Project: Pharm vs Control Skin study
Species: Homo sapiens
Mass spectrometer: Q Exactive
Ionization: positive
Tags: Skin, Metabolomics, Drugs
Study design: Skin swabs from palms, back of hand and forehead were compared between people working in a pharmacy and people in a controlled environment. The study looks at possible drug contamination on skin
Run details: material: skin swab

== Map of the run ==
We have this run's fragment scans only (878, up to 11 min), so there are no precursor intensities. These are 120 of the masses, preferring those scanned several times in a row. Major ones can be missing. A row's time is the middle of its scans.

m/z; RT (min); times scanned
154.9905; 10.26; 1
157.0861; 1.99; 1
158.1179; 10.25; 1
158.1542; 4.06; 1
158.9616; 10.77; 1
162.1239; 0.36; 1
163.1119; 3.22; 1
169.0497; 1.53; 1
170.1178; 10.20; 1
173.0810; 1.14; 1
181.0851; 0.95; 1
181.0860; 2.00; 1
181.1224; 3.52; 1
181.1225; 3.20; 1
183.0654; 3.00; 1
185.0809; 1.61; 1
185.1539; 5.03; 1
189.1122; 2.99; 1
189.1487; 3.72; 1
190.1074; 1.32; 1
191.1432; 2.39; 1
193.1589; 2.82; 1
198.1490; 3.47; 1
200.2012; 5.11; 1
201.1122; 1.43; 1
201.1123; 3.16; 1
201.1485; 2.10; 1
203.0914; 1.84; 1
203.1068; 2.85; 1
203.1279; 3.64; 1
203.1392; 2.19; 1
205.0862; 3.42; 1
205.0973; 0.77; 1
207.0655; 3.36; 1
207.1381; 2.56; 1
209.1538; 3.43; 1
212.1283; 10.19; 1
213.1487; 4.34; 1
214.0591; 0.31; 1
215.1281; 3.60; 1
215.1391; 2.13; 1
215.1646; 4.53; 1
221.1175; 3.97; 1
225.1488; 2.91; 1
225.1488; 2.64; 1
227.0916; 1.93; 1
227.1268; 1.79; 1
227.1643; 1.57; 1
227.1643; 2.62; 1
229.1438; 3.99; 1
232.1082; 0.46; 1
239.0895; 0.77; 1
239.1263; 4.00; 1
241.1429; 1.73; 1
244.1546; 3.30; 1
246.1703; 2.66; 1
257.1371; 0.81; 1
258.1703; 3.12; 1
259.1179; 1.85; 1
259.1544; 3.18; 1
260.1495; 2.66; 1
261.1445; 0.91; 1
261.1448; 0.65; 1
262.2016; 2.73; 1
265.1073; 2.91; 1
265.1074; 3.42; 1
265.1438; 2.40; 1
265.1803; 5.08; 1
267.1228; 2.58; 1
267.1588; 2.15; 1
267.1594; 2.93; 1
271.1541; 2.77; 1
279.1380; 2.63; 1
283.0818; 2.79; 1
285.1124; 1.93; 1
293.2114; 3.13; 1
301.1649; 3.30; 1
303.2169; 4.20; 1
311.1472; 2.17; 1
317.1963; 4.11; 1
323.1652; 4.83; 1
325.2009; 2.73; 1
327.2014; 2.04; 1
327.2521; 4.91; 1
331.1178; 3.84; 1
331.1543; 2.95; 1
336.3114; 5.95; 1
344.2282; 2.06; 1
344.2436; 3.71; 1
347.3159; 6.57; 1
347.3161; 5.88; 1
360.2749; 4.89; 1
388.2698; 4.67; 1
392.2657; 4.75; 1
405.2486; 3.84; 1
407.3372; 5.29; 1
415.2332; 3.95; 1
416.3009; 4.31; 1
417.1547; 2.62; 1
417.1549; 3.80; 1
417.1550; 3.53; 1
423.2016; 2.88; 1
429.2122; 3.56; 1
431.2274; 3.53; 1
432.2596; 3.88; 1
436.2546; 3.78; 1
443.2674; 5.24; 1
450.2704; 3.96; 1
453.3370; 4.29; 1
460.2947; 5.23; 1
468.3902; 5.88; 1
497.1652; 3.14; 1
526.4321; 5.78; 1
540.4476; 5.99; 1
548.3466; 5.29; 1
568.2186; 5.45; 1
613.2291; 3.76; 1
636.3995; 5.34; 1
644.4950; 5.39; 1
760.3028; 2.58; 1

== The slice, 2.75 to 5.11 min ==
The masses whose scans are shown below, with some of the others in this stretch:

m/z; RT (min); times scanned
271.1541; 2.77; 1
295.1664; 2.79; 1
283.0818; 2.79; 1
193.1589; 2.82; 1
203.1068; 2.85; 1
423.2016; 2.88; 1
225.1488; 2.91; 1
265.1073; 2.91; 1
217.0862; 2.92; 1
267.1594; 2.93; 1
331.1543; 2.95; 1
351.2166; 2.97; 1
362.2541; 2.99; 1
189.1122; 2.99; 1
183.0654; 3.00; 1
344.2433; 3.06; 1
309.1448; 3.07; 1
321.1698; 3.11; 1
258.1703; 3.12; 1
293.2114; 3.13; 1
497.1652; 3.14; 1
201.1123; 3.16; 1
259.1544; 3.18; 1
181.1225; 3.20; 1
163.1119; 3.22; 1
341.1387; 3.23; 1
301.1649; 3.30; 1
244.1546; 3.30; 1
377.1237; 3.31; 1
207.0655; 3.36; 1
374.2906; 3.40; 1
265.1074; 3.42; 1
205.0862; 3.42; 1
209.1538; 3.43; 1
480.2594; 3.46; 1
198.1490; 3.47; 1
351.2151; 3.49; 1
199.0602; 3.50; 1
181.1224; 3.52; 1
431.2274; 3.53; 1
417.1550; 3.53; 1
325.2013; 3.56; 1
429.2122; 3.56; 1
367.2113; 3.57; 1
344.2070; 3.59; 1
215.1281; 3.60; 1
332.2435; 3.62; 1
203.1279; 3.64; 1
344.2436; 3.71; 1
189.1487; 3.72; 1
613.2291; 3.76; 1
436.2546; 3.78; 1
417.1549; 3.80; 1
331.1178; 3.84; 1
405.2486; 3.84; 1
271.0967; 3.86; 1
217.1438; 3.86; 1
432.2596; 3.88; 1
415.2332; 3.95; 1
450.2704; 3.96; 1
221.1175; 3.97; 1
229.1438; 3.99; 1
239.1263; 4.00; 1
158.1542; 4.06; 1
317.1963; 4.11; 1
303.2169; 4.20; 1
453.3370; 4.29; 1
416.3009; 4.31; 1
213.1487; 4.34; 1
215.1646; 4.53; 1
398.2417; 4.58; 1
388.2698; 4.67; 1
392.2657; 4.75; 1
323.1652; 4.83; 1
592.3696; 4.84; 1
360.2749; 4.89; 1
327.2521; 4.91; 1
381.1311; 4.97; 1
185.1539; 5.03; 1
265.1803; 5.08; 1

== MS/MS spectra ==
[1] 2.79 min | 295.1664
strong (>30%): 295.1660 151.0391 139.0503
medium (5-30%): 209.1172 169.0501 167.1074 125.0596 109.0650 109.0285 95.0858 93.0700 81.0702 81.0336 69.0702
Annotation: Likely formula C15H22N2O4 ([M+H]+, ion C15H23N2O4+).
Assigned peaks: 69.0702 C5H9+ | 81.0336 C5H5O+ | 81.0702 C6H9+ | 93.0700 C7H9+ | 95.0858 C7H11+ | 109.0285 C6H5O2+ (C9H18N2O2 lost) | 109.0650 C7H9O+ (C8H14N2O3 lost) | 125.0596 C7H9O2+ (C8H14N2O2 lost) | 139.0503 C6H7N2O2+ (C9H16O2 lost) | 151.0391 C8H7O3+ (C7H16N2O lost) | 167.1074 C10H15O2+ (C5H8N2O2 lost) | 169.0501 C8H9O4+ (C7H14N2 lost) | 209.1172 C12H17O3+ (C3H6N2O lost) | 295.1660 C15H23N2O4+ precursor

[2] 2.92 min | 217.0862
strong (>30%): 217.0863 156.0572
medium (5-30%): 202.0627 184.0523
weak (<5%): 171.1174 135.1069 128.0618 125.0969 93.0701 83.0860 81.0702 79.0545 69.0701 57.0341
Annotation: Composition C13H13O3+; not identified further. May be an in-source fragment.
Assigned peaks: 57.0341 C3H5O+ (C10H8O2 lost) | 69.0701 C5H9+ (C8H4O3 lost) | 79.0545 C6H7+ (C7H6O3 lost) | 81.0702 C6H9+ (C7H4O3 lost) | 93.0701 C7H9+ (C6H4O3 lost) | 156.0572 C11H8O+• | 184.0523 C12H8O2+• | 202.0627 C12H10O3+• | 217.0863 C13H13O3+ precursor

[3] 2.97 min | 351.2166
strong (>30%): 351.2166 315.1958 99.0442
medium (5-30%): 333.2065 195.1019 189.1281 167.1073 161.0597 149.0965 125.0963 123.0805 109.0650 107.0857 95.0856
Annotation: Composition C20H31O5+; not identified further.
Assigned peaks: 95.0856 C7H11+ | 99.0442 C5H7O2+ | 107.0857 C8H11+ | 109.0650 C7H9O+ | 125.0963 C8H13O+ | 149.0965 C10H13O+ | 161.0597 C10H9O2+ (C10H22O3 lost) | 167.1073 C10H15O2+ (C10H16O3 lost) | 189.1281 C13H17O+ (C7H14O4 lost) | 195.1019 C11H15O3+ (C9H16O2 lost) | 315.1958 C20H27O3+ (2 H2O lost) | 333.2065 C20H29O4+ (H2O lost) | 351.2166 C20H31O5+ precursor

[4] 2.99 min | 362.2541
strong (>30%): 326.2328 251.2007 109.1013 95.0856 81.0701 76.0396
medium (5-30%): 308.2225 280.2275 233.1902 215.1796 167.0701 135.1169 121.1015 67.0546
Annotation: Likely formula C18H35NO6 ([M+H]+, ion C18H36NO6+). Likely class: Carboxylic acids and derivatives.
Candidates for C18H35NO6 [M+H]+, with the chance of each: O=C(O)CNC(=O)CCCCCCCC(O)C(O)CCCCCCO (in silico) (16%) | none of these (84%)
Assigned peaks: 67.0546 C5H7+ | 76.0396 C2H6NO2+ | 81.0701 C6H9+ | 95.0856 C7H11+ | 109.1013 C8H13+ | 121.1015 C9H13+ | 135.1169 C10H15+ | 167.0701 C9H11O3+ | 215.1796 C16H23+ | 233.1902 C16H25O+ | 251.2007 C16H27O2+ | 280.2275 C17H30NO2+ | 308.2225 C18H30NO3+ (3 H2O lost) | 326.2328 C18H32NO4+ (2 H2O lost)

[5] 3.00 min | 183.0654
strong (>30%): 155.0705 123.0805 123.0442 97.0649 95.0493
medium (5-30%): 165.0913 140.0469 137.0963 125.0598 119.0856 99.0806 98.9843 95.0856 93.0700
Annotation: Likely formula C9H10O4 ([M+H]+, ion C9H11O4+).
Assigned peaks: 93.0700 C7H9+ (C2H2O4 lost) | 95.0493 C6H7O+ (C3H4O3 lost) | 95.0856 C7H11+ (C2O4 lost) | 97.0649 C6H9O+ (C3H2O3 lost) | 99.0806 C6H11O+ (C3O3 lost) | 123.0442 C7H7O2+ (C2H4O2 lost) | 125.0598 C7H9O2+ (C2H2O2 lost) | 140.0469 C7H8O3+• | 155.0705 C8H11O3+ (CO lost)

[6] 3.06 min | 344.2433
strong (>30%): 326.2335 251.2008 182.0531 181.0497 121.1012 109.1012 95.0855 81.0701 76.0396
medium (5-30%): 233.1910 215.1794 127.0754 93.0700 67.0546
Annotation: Appears at about the same time as scan 4, and the two masses fit one molecule, C18H35NO6, as [M+H]+ there and [M+H-H2O]+ here. The ion is then C18H34NO5+.
Candidates for C18H33NO5 [M+H]+, with the chance of each: O=C(O)CNC(=O)CCCCCCCCC(=O)CCCCCCO (in silico) (13%) | none of these (87%)
Assigned peaks: 67.0546 C5H7+ | 76.0396 C2H6NO2+ | 81.0701 C6H9+ | 93.0700 C7H9+ | 95.0855 C7H11+ | 109.1012 C8H13+ | 121.1012 C9H13+ | 127.0754 C7H11O2+ | 181.0497 C9H9O4+ | 215.1794 C16H23+ | 233.1910 C16H25O+ | 251.2008 C16H27O2+ (C2H7NO3 lost) | 326.2335 C18H32NO4+ (H2O lost)

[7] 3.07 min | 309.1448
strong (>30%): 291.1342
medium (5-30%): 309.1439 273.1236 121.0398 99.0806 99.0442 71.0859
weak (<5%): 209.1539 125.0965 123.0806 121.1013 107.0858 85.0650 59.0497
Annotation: Likely formula C15H20N2O5 ([M+H]+, ion C15H21N2O5+).
Assigned peaks: 71.0859 C5H11+ | 99.0442 C5H7O2+ | 99.0806 C6H11O+ | 121.0398 C6H5N2O+ (C9H16O4 lost) | 273.1236 C15H17N2O3+ (2 H2O lost) | 291.1342 C15H19N2O4+ (H2O lost) | 309.1439 C15H21N2O5+ precursor

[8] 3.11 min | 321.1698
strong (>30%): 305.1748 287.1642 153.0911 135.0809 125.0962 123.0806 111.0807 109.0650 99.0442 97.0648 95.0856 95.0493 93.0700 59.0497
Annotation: Small ions: 153.0911 C9H13O2+, 135.0809 C9H11O+, 125.0962 C8H13O+, 111.0807 C7H11O+, 109.0650 C7H9O+, 99.0442 C5H7O2+, 97.0648 C6H9O+, 95.0856 C7H11+, 95.0493 C6H7O+, 93.0700 C7H9+.

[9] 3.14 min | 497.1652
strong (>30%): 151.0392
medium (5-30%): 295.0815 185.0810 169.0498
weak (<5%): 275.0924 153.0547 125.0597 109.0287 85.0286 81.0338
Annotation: Tentatively COc1cc(C(=O)OCC2OC(Oc3cc(OC)c(OC)c(OC)c3)C(O)C(O)C2O)ccc1O or a related isomer (C23H28O12, [M+H]+). Likely class: Tannins.
Assigned peaks: 125.0597 C7H9O2+ | 151.0392 C8H7O3+ | 153.0547 C8H9O3+ | 169.0498 C8H9O4+ | 185.0810 C9H13O4+ | 295.0815 C14H15O7+

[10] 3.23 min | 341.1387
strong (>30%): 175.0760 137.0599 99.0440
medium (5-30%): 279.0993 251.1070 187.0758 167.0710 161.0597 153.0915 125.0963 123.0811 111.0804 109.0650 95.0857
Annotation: Best ion formula, uncertain: C20H21O5+.
Assigned peaks: 95.0857 C7H11+ | 99.0440 C5H7O2+ | 109.0650 C7H9O+ | 111.0804 C7H11O+ | 125.0963 C8H13O+ | 137.0599 C8H9O2+ | 153.0915 C9H13O2+ (C11H8O3 lost) | 161.0597 C10H9O2+ (C10H12O3 lost) | 167.0710 C9H11O3+ (C11H10O2 lost) | 175.0760 C11H11O2+ (C9H10O3 lost) | 187.0758 C12H11O2+ (C8H10O3 lost) | 251.1070 C17H15O2+ (C3H6O3 lost)

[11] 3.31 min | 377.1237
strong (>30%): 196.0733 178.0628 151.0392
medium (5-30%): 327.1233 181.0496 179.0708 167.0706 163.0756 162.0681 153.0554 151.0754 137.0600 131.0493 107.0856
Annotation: Likely formula C19H20O8 ([M+H]+, ion C19H21O8+).
Assigned peaks: 107.0856 C8H11+ | 131.0493 C9H7O+ | 137.0600 C8H9O2+ | 151.0392 C8H7O3+ | 151.0754 C9H11O2+ | 153.0554 C8H9O3+ | 162.0681 C10H10O2+• | 163.0756 C10H11O2+ | 167.0706 C9H11O3+ | 178.0628 C10H10O3+• | 179.0708 C10H11O3+ (C9H10O5 lost) | 181.0496 C9H9O4+ (C10H12O4 lost) | 196.0733 C10H12O4+•

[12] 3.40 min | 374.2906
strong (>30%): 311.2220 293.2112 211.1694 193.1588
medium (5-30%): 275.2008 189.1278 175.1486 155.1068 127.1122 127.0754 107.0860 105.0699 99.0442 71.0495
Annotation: Best ion formula, uncertain: C20H40NO5+. This ion alone may not settle the call.
Assigned peaks: 71.0495 C4H7O+ | 99.0442 C5H7O2+ | 105.0699 C8H9+ | 107.0860 C8H11+ | 127.0754 C7H11O2+ | 127.1122 C8H15O+ | 155.1068 C9H15O2+ | 175.1486 C13H19+ | 189.1278 C13H17O+ | 193.1588 C13H21O+ | 211.1694 C13H23O2+ (C7H17NO3 lost) | 275.2008 C18H27O2+ | 293.2112 C18H29O3+ | 311.2220 C18H31O4+

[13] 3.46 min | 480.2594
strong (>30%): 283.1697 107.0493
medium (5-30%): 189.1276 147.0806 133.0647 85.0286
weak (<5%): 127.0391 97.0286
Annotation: 2-[1,7-bis(4-hydroxyphenyl)heptan-3-yloxy]-6-(hydroxymethyl)oxane-3,4,5-triol, C25H34O8, [M+NH4]+, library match (level 2). SMILES OCC1OC(OC(CCCCc2ccc(O)cc2)CCc2ccc(O)cc2)C(O)C(O)C1O Stereochemistry is not determined. Belongs to Phenylpropanoids and polyketides > Diarylheptanoids.
Assigned peaks: 85.0286 C4H5O2+ | 107.0493 C7H7O+ | 133.0647 C9H9O+ | 147.0806 C10H11O+ | 189.1276 C13H17O+ | 283.1697 C19H23O2+ (C6H15NO6 lost)

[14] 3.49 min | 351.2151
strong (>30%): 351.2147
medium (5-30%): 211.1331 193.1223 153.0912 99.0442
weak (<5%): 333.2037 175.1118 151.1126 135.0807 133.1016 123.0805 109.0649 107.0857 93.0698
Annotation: Tentative: FA 18:2;O3 (C18H32O5, [M+Na]+). Class: fatty acid.
Assigned peaks: 93.0698 C7H9+ | 99.0442 C5H7O2+ | 133.1016 C10H13+ | 135.0807 C9H11O+ | 151.1126 C10H15O+ | 153.0912 C9H13O2+ (C9H19NaO3 lost) | 175.1118 C12H15O+ | 193.1223 C12H17O2+ | 211.1331 C12H19O3+ (C6H13NaO2 lost) | 333.2037 C18H30NaO4+ (H2O lost) | 351.2147 C18H32NaO5+ precursor

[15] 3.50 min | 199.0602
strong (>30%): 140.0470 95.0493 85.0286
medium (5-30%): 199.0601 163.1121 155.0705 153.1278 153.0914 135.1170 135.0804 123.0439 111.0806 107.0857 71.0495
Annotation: Likely formula C9H10O5 ([M+H]+, ion C9H11O5+). Likely class: Benzene and substituted derivatives.
Assigned peaks: 71.0495 C4H7O+ (C5H4O4 lost) | 85.0286 C4H5O2+ (C5H6O3 lost) | 95.0493 C6H7O+ (C3H4O4 lost) | 111.0806 C7H11O+ (C2O4 lost) | 123.0439 C7H7O2+ (C2H4O3 lost) | 140.0470 C7H8O3+• | 155.0705 C8H11O3+ (CO2 lost) | 199.0601 C9H11O5+ precursor

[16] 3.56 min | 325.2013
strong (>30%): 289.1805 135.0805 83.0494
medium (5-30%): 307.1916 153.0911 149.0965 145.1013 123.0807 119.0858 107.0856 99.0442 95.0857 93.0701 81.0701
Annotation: Composition C18H29O5+; not identified further.
Assigned peaks: 81.0701 C6H9+ | 83.0494 C5H7O+ | 93.0701 C7H9+ | 95.0857 C7H11+ | 99.0442 C5H7O2+ | 107.0856 C8H11+ | 119.0858 C9H11+ | 135.0805 C9H11O+ (C9H18O4 lost) | 145.1013 C11H13+ (C7H16O5 lost) | 149.0965 C10H13O+ (C8H16O4 lost) | 153.0911 C9H13O2+ (C9H16O3 lost) | 289.1805 C18H25O3+ (2 H2O lost) | 307.1916 C18H27O4+ (H2O lost)

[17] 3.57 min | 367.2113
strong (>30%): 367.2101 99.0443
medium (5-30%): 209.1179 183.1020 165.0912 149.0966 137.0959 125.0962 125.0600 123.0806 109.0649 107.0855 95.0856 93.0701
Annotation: Composition C20H31O6+; not identified further.
Assigned peaks: 93.0701 C7H9+ | 95.0856 C7H11+ | 99.0443 C5H7O2+ | 107.0855 C8H11+ | 109.0649 C7H9O+ | 125.0600 C7H9O2+ | 125.0962 C8H13O+ | 137.0959 C9H13O+ | 149.0966 C10H13O+ | 165.0912 C10H13O2+ | 183.1020 C10H15O3+ (C10H16O3 lost) | 209.1179 C12H17O3+ (C8H14O3 lost) | 367.2101 C20H31O6+ precursor

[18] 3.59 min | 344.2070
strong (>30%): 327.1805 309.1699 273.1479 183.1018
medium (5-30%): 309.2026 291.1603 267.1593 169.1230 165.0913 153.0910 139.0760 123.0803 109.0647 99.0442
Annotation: Likely formula C17H26O6 ([M+NH4]+, ion C17H30NO6+).
Assigned peaks: 99.0442 C5H7O2+ | 109.0647 C7H9O+ | 139.0760 C8H11O2+ | 153.0910 C9H13O2+ (C8H17NO4 lost) | 165.0913 C10H13O2+ (C7H17NO4 lost) | 169.1230 C10H17O2+ (C7H13NO4 lost) | 183.1018 C10H15O3+ (C7H15NO3 lost) | 267.1593 C15H23O4+ (C2H7NO2 lost) | 273.1479 C17H21O3+ | 291.1603 C17H23O4+ (2 H2O + NH3 lost) | 309.1699 C17H25O5+ (H2O + NH3 lost) | 327.1805 C17H27O6+ (NH3 lost)

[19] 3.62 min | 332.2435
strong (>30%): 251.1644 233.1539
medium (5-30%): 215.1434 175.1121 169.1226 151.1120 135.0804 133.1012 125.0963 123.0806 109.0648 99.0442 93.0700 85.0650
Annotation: Best ion formula, uncertain: C17H34NO5+.
Assigned peaks: 85.0650 C5H9O+ | 93.0700 C7H9+ | 99.0442 C5H7O2+ | 109.0648 C7H9O+ | 125.0963 C8H13O+ | 133.1012 C10H13+ | 135.0804 C9H11O+ | 151.1120 C10H15O+ | 169.1226 C10H17O2+ (C7H17NO3 lost) | 175.1121 C12H15O+ | 215.1434 C15H19O+ | 233.1539 C15H21O2+ | 251.1644 C15H23O3+

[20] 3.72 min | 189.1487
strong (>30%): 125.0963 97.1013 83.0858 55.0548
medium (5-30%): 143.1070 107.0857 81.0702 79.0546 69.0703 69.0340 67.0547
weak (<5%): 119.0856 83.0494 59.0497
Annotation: Likely formula C10H20O3 ([M+H]+, ion C10H21O3+). Likely class: Fatty Acyls.
Assigned peaks: 55.0548 C4H7+ (C6H14O3 lost) | 67.0547 C5H7+ | 69.0340 C4H5O+ | 69.0703 C5H9+ (C5H12O3 lost) | 79.0546 C6H7+ | 81.0702 C6H9+ | 83.0858 C6H11+ (C4H10O3 lost) | 97.1013 C7H13+ (C3H8O3 lost) | 107.0857 C8H11+ | 125.0963 C8H13O+ | 143.1070 C8H15O2+ (C2H6O lost)

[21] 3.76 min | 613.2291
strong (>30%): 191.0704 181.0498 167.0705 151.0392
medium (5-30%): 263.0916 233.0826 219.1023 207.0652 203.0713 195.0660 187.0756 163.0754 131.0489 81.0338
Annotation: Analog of HDPP-syringaresinol (COc1cc(C(=O)C(CO)Oc2c(OC)cc(C3OCC4C(c5cc(OC)c(O)c(OC)c5)OCC34)cc2OC)cc(OC)c1O); mass difference -30.0106, -CH2O. 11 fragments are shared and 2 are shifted. So [M+H]+ of C32H36O12. The scaffold is a hypothesis.
Assigned peaks: 81.0338 C5H5O+ | 131.0489 C9H7O+ | 151.0392 C8H7O3+ | 163.0754 C10H11O2+ | 167.0705 C9H11O3+ | 181.0498 C9H9O4+ | 187.0756 C12H11O2+ | 191.0704 C11H11O3+ | 195.0660 C10H11O4+ | 203.0713 C12H11O3+ | 207.0652 C11H11O4+ | 219.1023 C13H15O3+ | 263.0916 C14H15O5+

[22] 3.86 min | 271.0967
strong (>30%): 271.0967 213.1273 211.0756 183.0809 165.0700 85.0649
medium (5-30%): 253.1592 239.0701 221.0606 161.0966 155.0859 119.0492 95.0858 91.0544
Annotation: Likely formula C16H14O4 ([M+H]+, ion C16H15O4+).
Candidates for C16H14O4 [M+H]+, with the chance of each: COc1cc(C=Cc2ccc(O)c(C=O)c2)ccc1O (6%) | COc1cc(C=Cc2ccc(O)cc2)cc(C=O)c1O (in silico) (5%) | none of these (89%)
Assigned peaks: 85.0649 C5H9O+ (C11H6O3 lost) | 91.0544 C7H7+ (C9H8O4 lost) | 119.0492 C8H7O+ (C8H8O3 lost) | 155.0859 C12H11+ (C4H4O4 lost) | 165.0700 C13H9+ (C3H6O4 lost) | 183.0809 C13H11O+ (C3H4O3 lost) | 211.0756 C14H11O2+ (C2H4O2 lost) | 221.0606 C15H9O2+ | 239.0701 C15H11O3+ (CH4O lost) | 271.0967 C16H15O4+ precursor

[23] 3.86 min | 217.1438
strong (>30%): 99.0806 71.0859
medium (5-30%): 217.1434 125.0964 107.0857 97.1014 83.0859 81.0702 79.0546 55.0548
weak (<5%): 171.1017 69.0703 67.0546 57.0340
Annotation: Composition C11H21O4+; not identified further.
Assigned peaks: 55.0548 C4H7+ (C7H14O4 lost) | 57.0340 C3H5O+ (C8H16O3 lost) | 67.0546 C5H7+ (C6H14O4 lost) | 71.0859 C5H11+ (C6H10O4 lost) | 79.0546 C6H7+ | 81.0702 C6H9+ (C5H12O4 lost) | 83.0859 C6H11+ (C5H10O4 lost) | 97.1014 C7H13+ (C4H8O4 lost) | 99.0806 C6H11O+ (C5H10O3 lost) | 107.0857 C8H11+ | 125.0964 C8H13O+ (C3H8O3 lost) | 171.1017 C9H15O3+ (C2H6O lost) | 217.1434 C11H21O4+ precursor

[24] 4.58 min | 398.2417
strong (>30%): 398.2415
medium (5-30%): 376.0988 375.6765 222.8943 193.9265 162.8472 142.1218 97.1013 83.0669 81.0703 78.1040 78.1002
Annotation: Composition C21H33N3NaO3+; not identified further. This ion alone may not settle the call.

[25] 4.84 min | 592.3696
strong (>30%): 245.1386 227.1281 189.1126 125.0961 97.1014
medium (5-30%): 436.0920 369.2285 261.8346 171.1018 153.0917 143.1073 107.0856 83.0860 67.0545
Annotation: Likely formula C29H50O11 ([M+NH4]+, ion C29H54NO11+).
Assigned peaks: 67.0545 C5H7+ | 83.0860 C6H11+ | 97.1014 C7H13+ | 107.0856 C8H11+ | 125.0961 C8H13O+ | 143.1073 C8H15O2+ | 153.0917 C9H13O2+ | 171.1018 C9H15O3+ | 189.1126 C9H17O4+ | 227.1281 C12H19O4+ | 245.1386 C12H21O5+ | 369.2285 C20H33O6+

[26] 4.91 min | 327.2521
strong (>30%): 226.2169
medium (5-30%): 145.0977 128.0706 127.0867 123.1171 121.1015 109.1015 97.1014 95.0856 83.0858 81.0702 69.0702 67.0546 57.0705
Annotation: Small ions: 127.0867 C6H11N2O+, 123.1171 C9H15+, 121.1015 C9H13+, 109.1015 C8H13+, 97.1014 C7H13+, 95.0856 C7H11+, 83.0858 C6H11+, 81.0702 C6H9+, 69.0702 C5H9+, 67.0546 C5H7+.

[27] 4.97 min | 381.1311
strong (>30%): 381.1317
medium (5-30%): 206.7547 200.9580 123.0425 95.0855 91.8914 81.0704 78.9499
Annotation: Best ion formula, uncertain: C20H22NaO6+.

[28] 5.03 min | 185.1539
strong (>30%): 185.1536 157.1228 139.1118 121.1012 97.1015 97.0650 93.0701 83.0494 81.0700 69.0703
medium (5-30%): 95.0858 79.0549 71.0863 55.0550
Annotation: Composition C11H21O2+; not identified further.
Assigned peaks: 55.0550 C4H7+ (C7H14O2 lost) | 69.0703 C5H9+ (C6H12O2 lost) | 71.0863 C5H11+ (C6H10O2 lost) | 79.0549 C6H7+ | 81.0700 C6H9+ (C5H12O2 lost) | 83.0494 C5H7O+ (C6H14O lost) | 93.0701 C7H9+ | 95.0858 C7H11+ (C4H10O2 lost) | 97.0650 C6H9O+ (C5H12O lost) | 97.1015 C7H13+ (C4H8O2 lost) | 121.1012 C9H13+ | 139.1118 C9H15O+ (C2H6O lost) | 157.1228 C9H17O2+ (C2H4 lost) | 185.1536 C11H21O2+ precursor

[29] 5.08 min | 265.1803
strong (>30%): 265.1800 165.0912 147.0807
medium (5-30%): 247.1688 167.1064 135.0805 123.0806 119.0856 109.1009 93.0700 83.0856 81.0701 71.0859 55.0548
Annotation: Composition C16H25O3+; not identified further.
Assigned peaks: 55.0548 C4H7+ | 71.0859 C5H11+ (C11H14O3 lost) | 81.0701 C6H9+ (C10H16O3 lost) | 83.0856 C6H11+ (C10H14O3 lost) | 93.0700 C7H9+ (C9H16O3 lost) | 109.1009 C8H13+ (C8H12O3 lost) | 119.0856 C9H11+ (C7H14O3 lost) | 135.0805 C9H11O+ (C7H14O2 lost) | 147.0807 C10H11O+ (C6H14O2 lost) | 165.0912 C10H13O2+ (C6H12O lost) | 167.1064 C10H15O2+ (C6H10O lost) | 247.1688 C16H23O2+ (H2O lost) | 265.1800 C16H25O3+ precursor

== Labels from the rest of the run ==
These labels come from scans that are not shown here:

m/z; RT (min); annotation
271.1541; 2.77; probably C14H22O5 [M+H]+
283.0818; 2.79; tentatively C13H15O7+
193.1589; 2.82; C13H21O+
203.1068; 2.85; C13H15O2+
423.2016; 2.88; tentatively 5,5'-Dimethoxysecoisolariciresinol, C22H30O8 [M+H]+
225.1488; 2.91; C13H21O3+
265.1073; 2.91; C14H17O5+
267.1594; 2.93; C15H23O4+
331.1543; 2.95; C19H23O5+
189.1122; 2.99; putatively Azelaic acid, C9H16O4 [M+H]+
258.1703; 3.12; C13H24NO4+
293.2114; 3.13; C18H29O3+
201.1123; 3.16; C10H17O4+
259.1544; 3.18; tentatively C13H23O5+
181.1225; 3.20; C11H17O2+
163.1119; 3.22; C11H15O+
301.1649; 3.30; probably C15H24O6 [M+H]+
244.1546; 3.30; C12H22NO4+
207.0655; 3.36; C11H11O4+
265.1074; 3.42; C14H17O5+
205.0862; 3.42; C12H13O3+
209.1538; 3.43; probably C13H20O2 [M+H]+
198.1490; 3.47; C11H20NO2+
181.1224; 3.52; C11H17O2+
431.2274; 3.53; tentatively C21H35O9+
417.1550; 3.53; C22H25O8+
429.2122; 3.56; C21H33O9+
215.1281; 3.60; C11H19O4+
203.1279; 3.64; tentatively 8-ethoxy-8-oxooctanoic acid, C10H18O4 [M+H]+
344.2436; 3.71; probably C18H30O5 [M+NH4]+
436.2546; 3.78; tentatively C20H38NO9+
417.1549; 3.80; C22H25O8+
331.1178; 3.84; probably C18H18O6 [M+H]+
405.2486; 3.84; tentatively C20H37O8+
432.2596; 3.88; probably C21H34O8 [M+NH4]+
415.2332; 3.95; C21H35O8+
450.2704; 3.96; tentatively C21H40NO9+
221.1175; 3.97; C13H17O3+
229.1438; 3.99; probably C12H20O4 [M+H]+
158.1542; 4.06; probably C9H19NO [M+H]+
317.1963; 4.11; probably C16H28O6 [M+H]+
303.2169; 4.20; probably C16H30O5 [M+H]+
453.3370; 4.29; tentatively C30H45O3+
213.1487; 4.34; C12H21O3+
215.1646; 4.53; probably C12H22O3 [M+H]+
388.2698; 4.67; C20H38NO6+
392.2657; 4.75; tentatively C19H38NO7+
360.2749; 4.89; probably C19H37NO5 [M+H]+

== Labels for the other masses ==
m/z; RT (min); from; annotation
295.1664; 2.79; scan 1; probably C15H22N2O4 [M+H]+
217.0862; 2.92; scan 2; C13H13O3+
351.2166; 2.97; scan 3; C20H31O5+
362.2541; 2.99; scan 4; probably C18H35NO6 [M+H]+
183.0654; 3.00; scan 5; probably C9H10O4 [M+H]+
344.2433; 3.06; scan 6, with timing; probably [M+H-H2O]+ of the molecule that gives 362.2541 (C18H35NO6)
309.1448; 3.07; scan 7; probably C15H20N2O5 [M+H]+
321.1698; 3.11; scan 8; not assigned
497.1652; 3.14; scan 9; tentatively COc1cc(C(=O)OCC2OC(Oc3cc(OC)c(OC)c(OC)c3)C(O)C(O)C2O)ccc1O or an isomer, C23H28O12 [M+H]+
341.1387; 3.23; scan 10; tentatively C20H21O5+
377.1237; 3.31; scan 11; probably C19H20O8 [M+H]+
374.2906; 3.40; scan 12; tentatively C20H40NO5+
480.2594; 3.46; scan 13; putatively 2-[1,7-bis(4-hydroxyphenyl)heptan-3-yloxy]-6-(hydroxymethyl)oxane-3,4,5-triol or an isomer, C25H34O8 [M+NH4]+
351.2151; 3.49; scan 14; tentatively FA 18:2;O3 or an isomer, C18H32O5 [M+Na]+
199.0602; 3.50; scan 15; probably C9H10O5 [M+H]+
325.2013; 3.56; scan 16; C18H29O5+
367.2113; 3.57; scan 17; C20H31O6+
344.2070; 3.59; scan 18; probably C17H26O6 [M+NH4]+
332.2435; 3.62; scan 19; tentatively C17H34NO5+
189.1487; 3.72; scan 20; probably C10H20O3 [M+H]+
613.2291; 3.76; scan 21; probably C32H36O12 [M+H]+
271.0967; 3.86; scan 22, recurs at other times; probably C16H14O4 [M+H]+ (perhaps background, or a peak's tail)
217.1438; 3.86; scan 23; C11H21O4+
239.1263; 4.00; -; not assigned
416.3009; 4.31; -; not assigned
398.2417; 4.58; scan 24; probably C21H33N3NaO3+
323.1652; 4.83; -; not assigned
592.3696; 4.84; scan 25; probably C29H50O11 [M+NH4]+
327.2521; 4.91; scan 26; not assigned
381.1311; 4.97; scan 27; tentatively C20H22NaO6+
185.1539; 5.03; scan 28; C11H21O2+
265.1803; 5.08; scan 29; C16H25O3+

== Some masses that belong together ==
- At 2.99 min, 2 masses probably come from one molecule, C18H35NO6: 362.2541 [M+H]+ and 344.2433 [M+H-H2O]+.